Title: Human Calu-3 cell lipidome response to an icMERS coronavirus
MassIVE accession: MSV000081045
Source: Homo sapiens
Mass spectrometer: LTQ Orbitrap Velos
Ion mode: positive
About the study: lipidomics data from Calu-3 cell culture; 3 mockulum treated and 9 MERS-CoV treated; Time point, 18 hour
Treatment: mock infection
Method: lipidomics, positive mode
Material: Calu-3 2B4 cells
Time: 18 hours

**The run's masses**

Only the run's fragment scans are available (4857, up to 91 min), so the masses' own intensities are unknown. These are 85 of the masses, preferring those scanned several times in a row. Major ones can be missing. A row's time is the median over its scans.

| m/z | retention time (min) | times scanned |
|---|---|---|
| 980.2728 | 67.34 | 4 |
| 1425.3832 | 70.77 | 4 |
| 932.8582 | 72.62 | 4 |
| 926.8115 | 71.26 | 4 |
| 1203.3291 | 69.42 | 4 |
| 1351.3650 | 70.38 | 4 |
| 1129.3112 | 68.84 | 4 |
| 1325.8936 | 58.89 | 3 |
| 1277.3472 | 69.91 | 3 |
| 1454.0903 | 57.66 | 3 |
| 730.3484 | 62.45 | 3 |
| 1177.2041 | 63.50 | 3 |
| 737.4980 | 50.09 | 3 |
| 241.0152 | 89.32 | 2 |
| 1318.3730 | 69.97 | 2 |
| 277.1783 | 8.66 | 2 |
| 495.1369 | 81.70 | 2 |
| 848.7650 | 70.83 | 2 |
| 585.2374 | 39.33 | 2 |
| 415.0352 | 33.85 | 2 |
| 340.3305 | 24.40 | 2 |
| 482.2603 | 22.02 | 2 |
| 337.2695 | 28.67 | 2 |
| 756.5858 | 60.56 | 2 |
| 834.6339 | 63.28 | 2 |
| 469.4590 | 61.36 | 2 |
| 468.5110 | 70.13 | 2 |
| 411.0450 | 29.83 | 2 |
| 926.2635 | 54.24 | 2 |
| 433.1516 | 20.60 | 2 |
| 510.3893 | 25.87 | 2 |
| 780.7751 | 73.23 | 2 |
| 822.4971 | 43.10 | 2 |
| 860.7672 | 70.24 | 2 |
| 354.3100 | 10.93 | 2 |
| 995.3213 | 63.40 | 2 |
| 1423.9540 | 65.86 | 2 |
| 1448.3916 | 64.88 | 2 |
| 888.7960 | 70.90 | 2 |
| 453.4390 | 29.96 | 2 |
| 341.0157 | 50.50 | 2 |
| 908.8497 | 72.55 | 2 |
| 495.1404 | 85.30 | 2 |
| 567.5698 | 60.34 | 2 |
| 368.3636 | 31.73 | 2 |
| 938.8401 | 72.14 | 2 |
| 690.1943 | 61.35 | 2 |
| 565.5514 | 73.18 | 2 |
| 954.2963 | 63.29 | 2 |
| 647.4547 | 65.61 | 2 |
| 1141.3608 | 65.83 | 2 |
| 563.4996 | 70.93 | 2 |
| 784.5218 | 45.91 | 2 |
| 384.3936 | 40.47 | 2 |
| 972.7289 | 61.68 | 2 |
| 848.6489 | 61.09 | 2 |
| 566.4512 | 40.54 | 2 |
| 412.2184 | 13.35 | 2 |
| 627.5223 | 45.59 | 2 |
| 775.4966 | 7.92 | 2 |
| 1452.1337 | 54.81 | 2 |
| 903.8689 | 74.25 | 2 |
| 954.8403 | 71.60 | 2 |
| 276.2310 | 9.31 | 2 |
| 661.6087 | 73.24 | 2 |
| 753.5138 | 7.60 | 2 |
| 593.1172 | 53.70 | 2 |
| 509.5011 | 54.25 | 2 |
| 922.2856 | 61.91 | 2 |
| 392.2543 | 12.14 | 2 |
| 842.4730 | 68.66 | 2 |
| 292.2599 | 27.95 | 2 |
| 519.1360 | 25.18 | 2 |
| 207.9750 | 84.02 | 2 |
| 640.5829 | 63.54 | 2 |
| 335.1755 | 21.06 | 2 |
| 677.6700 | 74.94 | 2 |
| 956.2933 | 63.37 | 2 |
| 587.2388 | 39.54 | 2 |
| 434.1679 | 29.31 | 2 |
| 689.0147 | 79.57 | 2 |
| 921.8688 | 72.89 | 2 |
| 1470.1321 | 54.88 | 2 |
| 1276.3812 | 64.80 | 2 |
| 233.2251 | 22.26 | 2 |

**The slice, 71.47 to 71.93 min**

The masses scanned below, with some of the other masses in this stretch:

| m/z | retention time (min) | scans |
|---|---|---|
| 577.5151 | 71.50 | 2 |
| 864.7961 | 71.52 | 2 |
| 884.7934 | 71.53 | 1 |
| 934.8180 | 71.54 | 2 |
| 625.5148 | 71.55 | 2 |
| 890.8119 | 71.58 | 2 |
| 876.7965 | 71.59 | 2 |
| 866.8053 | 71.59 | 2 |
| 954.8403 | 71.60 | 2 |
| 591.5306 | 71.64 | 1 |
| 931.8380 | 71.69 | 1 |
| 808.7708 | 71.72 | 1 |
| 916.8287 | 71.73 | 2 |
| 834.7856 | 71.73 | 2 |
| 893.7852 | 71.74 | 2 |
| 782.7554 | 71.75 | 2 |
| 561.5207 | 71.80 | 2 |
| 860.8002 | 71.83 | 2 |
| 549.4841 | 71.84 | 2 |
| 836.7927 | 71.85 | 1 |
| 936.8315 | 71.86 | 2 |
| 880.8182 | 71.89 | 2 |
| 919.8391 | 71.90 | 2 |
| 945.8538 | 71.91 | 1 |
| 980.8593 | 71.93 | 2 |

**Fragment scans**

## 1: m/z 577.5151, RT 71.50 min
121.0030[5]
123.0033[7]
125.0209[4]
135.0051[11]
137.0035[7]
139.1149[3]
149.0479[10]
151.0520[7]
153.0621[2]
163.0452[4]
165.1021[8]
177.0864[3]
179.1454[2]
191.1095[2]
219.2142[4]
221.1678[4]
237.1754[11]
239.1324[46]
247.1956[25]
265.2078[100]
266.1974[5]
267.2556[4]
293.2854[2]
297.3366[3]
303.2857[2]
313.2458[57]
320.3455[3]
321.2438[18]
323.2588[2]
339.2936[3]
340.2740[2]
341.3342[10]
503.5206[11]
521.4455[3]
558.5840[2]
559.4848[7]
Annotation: The ion is C37H69O4+. A better scan would help confirm this.

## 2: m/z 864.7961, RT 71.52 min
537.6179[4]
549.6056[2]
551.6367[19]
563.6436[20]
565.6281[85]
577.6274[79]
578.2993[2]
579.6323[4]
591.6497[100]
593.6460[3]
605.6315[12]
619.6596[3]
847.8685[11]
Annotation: Tentative composition C54H106NO6+. A better scan would help confirm this. Confidence 0.70.
Peak formulas, by exact mass:
- m/z 565.6281 C39H81O+
- m/z 577.6274 C40H81O+

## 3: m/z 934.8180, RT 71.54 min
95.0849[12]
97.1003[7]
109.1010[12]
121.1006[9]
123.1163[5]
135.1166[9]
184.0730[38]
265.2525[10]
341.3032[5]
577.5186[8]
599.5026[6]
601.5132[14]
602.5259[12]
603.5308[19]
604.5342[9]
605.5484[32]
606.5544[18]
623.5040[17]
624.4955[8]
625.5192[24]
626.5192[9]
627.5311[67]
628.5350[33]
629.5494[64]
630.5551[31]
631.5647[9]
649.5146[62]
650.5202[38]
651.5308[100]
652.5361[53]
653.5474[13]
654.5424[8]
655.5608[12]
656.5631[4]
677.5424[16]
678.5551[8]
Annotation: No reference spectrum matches. Formula: undetermined. Small ions: 135.1166 C10H15+, 121.1006 C9H13+, 109.1010 C8H13+, 97.1003 C7H13+, 95.0849 C7H11+.

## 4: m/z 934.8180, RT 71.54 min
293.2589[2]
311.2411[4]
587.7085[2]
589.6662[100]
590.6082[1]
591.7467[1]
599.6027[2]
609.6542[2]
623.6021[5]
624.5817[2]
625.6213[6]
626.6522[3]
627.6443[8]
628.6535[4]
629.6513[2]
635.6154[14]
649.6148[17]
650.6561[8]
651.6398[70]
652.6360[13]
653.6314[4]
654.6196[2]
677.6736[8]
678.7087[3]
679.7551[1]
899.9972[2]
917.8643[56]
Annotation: Tentative composition C61H108NO5+.

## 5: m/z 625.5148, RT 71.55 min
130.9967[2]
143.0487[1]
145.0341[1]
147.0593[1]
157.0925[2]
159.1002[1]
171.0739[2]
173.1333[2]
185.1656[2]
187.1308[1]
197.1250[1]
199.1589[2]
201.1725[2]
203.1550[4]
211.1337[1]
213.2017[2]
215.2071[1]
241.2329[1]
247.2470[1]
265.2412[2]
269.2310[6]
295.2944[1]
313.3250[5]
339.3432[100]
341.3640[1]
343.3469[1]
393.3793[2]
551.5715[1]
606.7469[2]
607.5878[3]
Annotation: The ion is C41H69O4+. A better scan would help confirm this. Much of the strong signal is not assigned to this ion.

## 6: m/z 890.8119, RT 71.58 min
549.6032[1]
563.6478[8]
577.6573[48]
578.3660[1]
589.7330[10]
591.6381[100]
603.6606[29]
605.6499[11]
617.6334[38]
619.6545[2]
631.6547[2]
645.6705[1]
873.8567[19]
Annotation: Tentative composition C56H108NO6+.

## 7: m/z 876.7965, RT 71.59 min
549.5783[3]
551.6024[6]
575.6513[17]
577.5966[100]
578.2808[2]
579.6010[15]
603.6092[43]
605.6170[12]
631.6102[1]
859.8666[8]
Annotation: The ion is C55H106NO6+. A better scan would help confirm this.

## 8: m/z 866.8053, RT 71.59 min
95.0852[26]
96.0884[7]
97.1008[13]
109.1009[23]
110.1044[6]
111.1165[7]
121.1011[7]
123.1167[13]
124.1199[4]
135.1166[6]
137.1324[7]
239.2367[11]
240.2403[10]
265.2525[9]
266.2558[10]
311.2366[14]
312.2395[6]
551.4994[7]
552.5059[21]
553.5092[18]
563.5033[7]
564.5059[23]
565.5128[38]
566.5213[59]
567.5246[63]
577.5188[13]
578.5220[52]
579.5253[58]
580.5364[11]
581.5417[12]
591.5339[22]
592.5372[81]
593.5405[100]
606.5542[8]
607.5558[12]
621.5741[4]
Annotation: Tentative composition C54H106NO6+. The selected precursor is its M+2 isotope peak.

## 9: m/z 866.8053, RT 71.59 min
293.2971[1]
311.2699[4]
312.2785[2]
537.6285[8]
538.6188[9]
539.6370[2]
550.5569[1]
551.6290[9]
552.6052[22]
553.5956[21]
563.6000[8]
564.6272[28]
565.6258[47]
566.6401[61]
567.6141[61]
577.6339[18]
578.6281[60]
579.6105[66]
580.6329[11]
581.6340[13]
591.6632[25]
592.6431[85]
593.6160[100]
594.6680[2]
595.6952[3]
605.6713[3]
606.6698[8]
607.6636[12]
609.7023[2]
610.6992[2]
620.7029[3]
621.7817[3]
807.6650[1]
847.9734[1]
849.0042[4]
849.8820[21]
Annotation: Tentative composition C54H106NO6+. The selected precursor is its M+2 isotope peak.

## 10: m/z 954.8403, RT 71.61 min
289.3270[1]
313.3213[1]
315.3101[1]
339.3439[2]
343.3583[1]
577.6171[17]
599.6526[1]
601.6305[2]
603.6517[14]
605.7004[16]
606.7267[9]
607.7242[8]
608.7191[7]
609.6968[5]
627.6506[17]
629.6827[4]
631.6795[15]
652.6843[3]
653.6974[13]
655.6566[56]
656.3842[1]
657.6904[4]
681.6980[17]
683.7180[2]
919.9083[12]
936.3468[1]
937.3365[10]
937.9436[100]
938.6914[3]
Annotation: Tentative composition C61H112NO6+. A better scan would help confirm this.

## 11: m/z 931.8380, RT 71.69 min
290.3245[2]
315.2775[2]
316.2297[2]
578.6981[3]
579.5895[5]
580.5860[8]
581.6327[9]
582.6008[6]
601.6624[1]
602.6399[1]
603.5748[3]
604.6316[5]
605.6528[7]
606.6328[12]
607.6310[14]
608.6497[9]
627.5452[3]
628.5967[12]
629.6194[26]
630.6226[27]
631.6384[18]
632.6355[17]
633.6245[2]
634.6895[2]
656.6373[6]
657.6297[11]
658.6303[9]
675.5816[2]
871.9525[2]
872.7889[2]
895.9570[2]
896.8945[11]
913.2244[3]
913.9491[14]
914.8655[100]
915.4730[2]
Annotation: Tentative composition C58H111N2O6+. Another ion of the same compound would help confirm this.

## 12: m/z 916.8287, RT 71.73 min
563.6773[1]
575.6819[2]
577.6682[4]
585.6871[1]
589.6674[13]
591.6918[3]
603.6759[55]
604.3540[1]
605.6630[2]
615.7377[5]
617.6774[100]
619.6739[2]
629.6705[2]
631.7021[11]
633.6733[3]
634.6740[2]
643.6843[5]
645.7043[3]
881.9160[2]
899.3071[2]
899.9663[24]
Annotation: Tentative composition C58H110NO6+. A better scan would help confirm this.

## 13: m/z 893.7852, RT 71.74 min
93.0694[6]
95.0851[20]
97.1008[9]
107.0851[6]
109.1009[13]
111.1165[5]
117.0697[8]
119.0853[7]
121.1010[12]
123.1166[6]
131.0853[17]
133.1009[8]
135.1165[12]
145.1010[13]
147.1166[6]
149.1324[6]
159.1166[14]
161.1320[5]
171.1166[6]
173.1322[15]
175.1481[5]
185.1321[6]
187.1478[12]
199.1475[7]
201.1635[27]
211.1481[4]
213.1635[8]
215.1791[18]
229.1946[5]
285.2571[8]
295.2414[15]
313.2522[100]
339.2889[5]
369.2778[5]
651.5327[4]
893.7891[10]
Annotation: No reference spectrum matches. Formula: undetermined. Small ions: 173.1322 C13H17+, 171.1166 C13H15+, 161.1320 C12H17+, 159.1166 C12H15+, 149.1324 C11H17+, 147.1166 C11H15+, 145.1010 C11H13+, 135.1165 C10H15+, 133.1009 C10H13+, 131.0853 C10H11+, 123.1166 C9H15+, 121.1010 C9H13+, 119.0853 C9H11+, 117.0697 C9H9+, 109.1009 C8H13+, 107.0851 C8H11+, 97.1008 C7H13+, 95.0851 C7H11+, 93.0694 C7H9+.

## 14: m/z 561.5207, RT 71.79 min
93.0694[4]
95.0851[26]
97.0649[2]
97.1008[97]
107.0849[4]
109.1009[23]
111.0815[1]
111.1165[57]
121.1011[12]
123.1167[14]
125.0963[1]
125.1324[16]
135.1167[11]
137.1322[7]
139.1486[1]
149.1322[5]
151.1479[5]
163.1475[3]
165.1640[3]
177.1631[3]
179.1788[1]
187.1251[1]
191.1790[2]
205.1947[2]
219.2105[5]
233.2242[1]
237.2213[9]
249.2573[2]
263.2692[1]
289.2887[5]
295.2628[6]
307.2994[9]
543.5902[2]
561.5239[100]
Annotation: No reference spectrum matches. Ranked ion formulas (unconfirmed): C37H69O3+, score 0.89. If C37H69O3+: assigned product ions: 307.2994 C21H39O+, 295.2628 C19H35O2+, 289.2887 C21H37+, 237.2213 C16H29O+, 219.2105 C16H27+, 151.1479 C11H19+, 149.1322 C11H17+, 137.1322 C10H17+, 135.1167 C10H15+, 125.1324 C9H17+, 123.1167 C9H15+, 121.1011 C9H13+, 111.1165 C8H15+, 109.1009 C8H13+, 97.1008 C7H13+, 95.0851 C7H11+.

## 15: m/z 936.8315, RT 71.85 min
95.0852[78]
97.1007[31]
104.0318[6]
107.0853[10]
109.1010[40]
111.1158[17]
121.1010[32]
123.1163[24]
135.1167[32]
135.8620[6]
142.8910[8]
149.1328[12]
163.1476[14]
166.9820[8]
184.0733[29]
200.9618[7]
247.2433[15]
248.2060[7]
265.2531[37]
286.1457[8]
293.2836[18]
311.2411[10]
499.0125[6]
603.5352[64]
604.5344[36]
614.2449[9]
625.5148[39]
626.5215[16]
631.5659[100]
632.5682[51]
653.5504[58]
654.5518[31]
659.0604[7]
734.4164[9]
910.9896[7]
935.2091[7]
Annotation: Tentative composition C61H110NO5+.
Peak formulas, by exact mass:
- m/z 95.0852 C7H11+
- m/z 97.1007 C7H13+
- m/z 107.0853 C8H11+
- m/z 109.1010 C8H13+
- m/z 111.1158 C8H15+
- m/z 121.1010 C9H13+
- m/z 123.1163 C9H15+
- m/z 135.1167 C10H15+
- m/z 149.1328 C11H17+
- m/z 163.1476 C12H19+
- m/z 265.2531 C18H33O+
- m/z 293.2836 C20H37O+
- m/z 603.5352 C39H71O4+
- m/z 631.5659 C41H75O4+
- m/z 653.5504 C43H73O4+

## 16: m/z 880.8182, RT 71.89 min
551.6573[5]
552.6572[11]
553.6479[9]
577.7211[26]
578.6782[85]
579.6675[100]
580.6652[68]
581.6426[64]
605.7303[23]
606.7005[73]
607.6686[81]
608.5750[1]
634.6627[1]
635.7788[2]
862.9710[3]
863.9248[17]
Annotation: Tentative composition C55H108NO6+. The selected precursor is its M+2 isotope peak.

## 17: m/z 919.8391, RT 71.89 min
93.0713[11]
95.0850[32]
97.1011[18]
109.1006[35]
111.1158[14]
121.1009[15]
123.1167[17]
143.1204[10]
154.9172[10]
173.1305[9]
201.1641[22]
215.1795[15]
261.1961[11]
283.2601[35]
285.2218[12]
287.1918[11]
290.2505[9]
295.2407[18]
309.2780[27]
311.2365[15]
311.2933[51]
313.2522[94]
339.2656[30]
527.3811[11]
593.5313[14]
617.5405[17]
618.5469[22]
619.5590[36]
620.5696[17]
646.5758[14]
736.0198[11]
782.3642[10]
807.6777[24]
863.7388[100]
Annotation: Tentative composition C57H111N2O6+. Another ion of the same compound would help confirm this. Confidence 0.61.
Peak formulas, by exact mass:
- m/z 95.0850 C7H11+
- m/z 97.1011 C7H13+
- m/z 109.1006 C8H13+
- m/z 111.1158 C8H15+
- m/z 121.1009 C9H13+
- m/z 123.1167 C9H15+
- m/z 201.1641 C15H21+
- m/z 215.1795 C16H23+
- m/z 261.1961 C16H25N2O+
- m/z 285.2218 C20H29O+
- m/z 295.2407 C22H31+
- m/z 309.2780 C20H37O2+
- m/z 311.2365 C22H31O+
- m/z 311.2933 C20H39O2+
- m/z 313.2522 C22H33O+
- m/z 618.5469 C39H72NO4+
- m/z 619.5590 C35H75N2O6+
- m/z 646.5758 C41H76NO4+

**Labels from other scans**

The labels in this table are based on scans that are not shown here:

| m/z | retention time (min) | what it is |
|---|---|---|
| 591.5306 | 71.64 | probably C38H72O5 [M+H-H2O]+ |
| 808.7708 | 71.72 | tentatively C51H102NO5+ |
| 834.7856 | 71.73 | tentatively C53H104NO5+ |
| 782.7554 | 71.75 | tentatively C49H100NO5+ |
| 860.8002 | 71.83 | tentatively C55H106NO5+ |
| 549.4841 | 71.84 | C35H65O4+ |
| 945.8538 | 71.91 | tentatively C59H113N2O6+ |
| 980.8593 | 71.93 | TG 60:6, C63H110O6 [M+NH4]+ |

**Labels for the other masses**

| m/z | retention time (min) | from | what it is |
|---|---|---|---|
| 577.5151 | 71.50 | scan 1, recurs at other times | probably C37H69O4+ (perhaps background, or a peak's tail) |
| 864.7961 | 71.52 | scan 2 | tentatively C54H106NO6+ |
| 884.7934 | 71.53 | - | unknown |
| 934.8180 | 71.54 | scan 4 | tentatively C61H108NO5+ |
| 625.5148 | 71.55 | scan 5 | probably C41H69O4+ (the spectrum may be mixed) |
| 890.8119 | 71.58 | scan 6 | tentatively C56H108NO6+ |
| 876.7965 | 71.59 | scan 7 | probably C55H106NO6+ |
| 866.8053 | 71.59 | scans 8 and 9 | perhaps an isotope peak of C54H106NO6+ |
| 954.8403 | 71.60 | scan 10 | tentatively C61H112NO6+ |
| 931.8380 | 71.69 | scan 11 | tentatively C58H111N2O6+ |
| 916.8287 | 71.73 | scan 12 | tentatively C58H110NO6+ |
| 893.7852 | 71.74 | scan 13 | unknown |
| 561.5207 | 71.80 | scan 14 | unknown |
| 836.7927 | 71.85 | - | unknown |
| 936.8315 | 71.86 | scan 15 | tentatively C61H110NO5+ |
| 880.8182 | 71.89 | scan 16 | perhaps an isotope peak of C55H108NO6+ |
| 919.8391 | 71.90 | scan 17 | tentatively C57H111N2O6+ |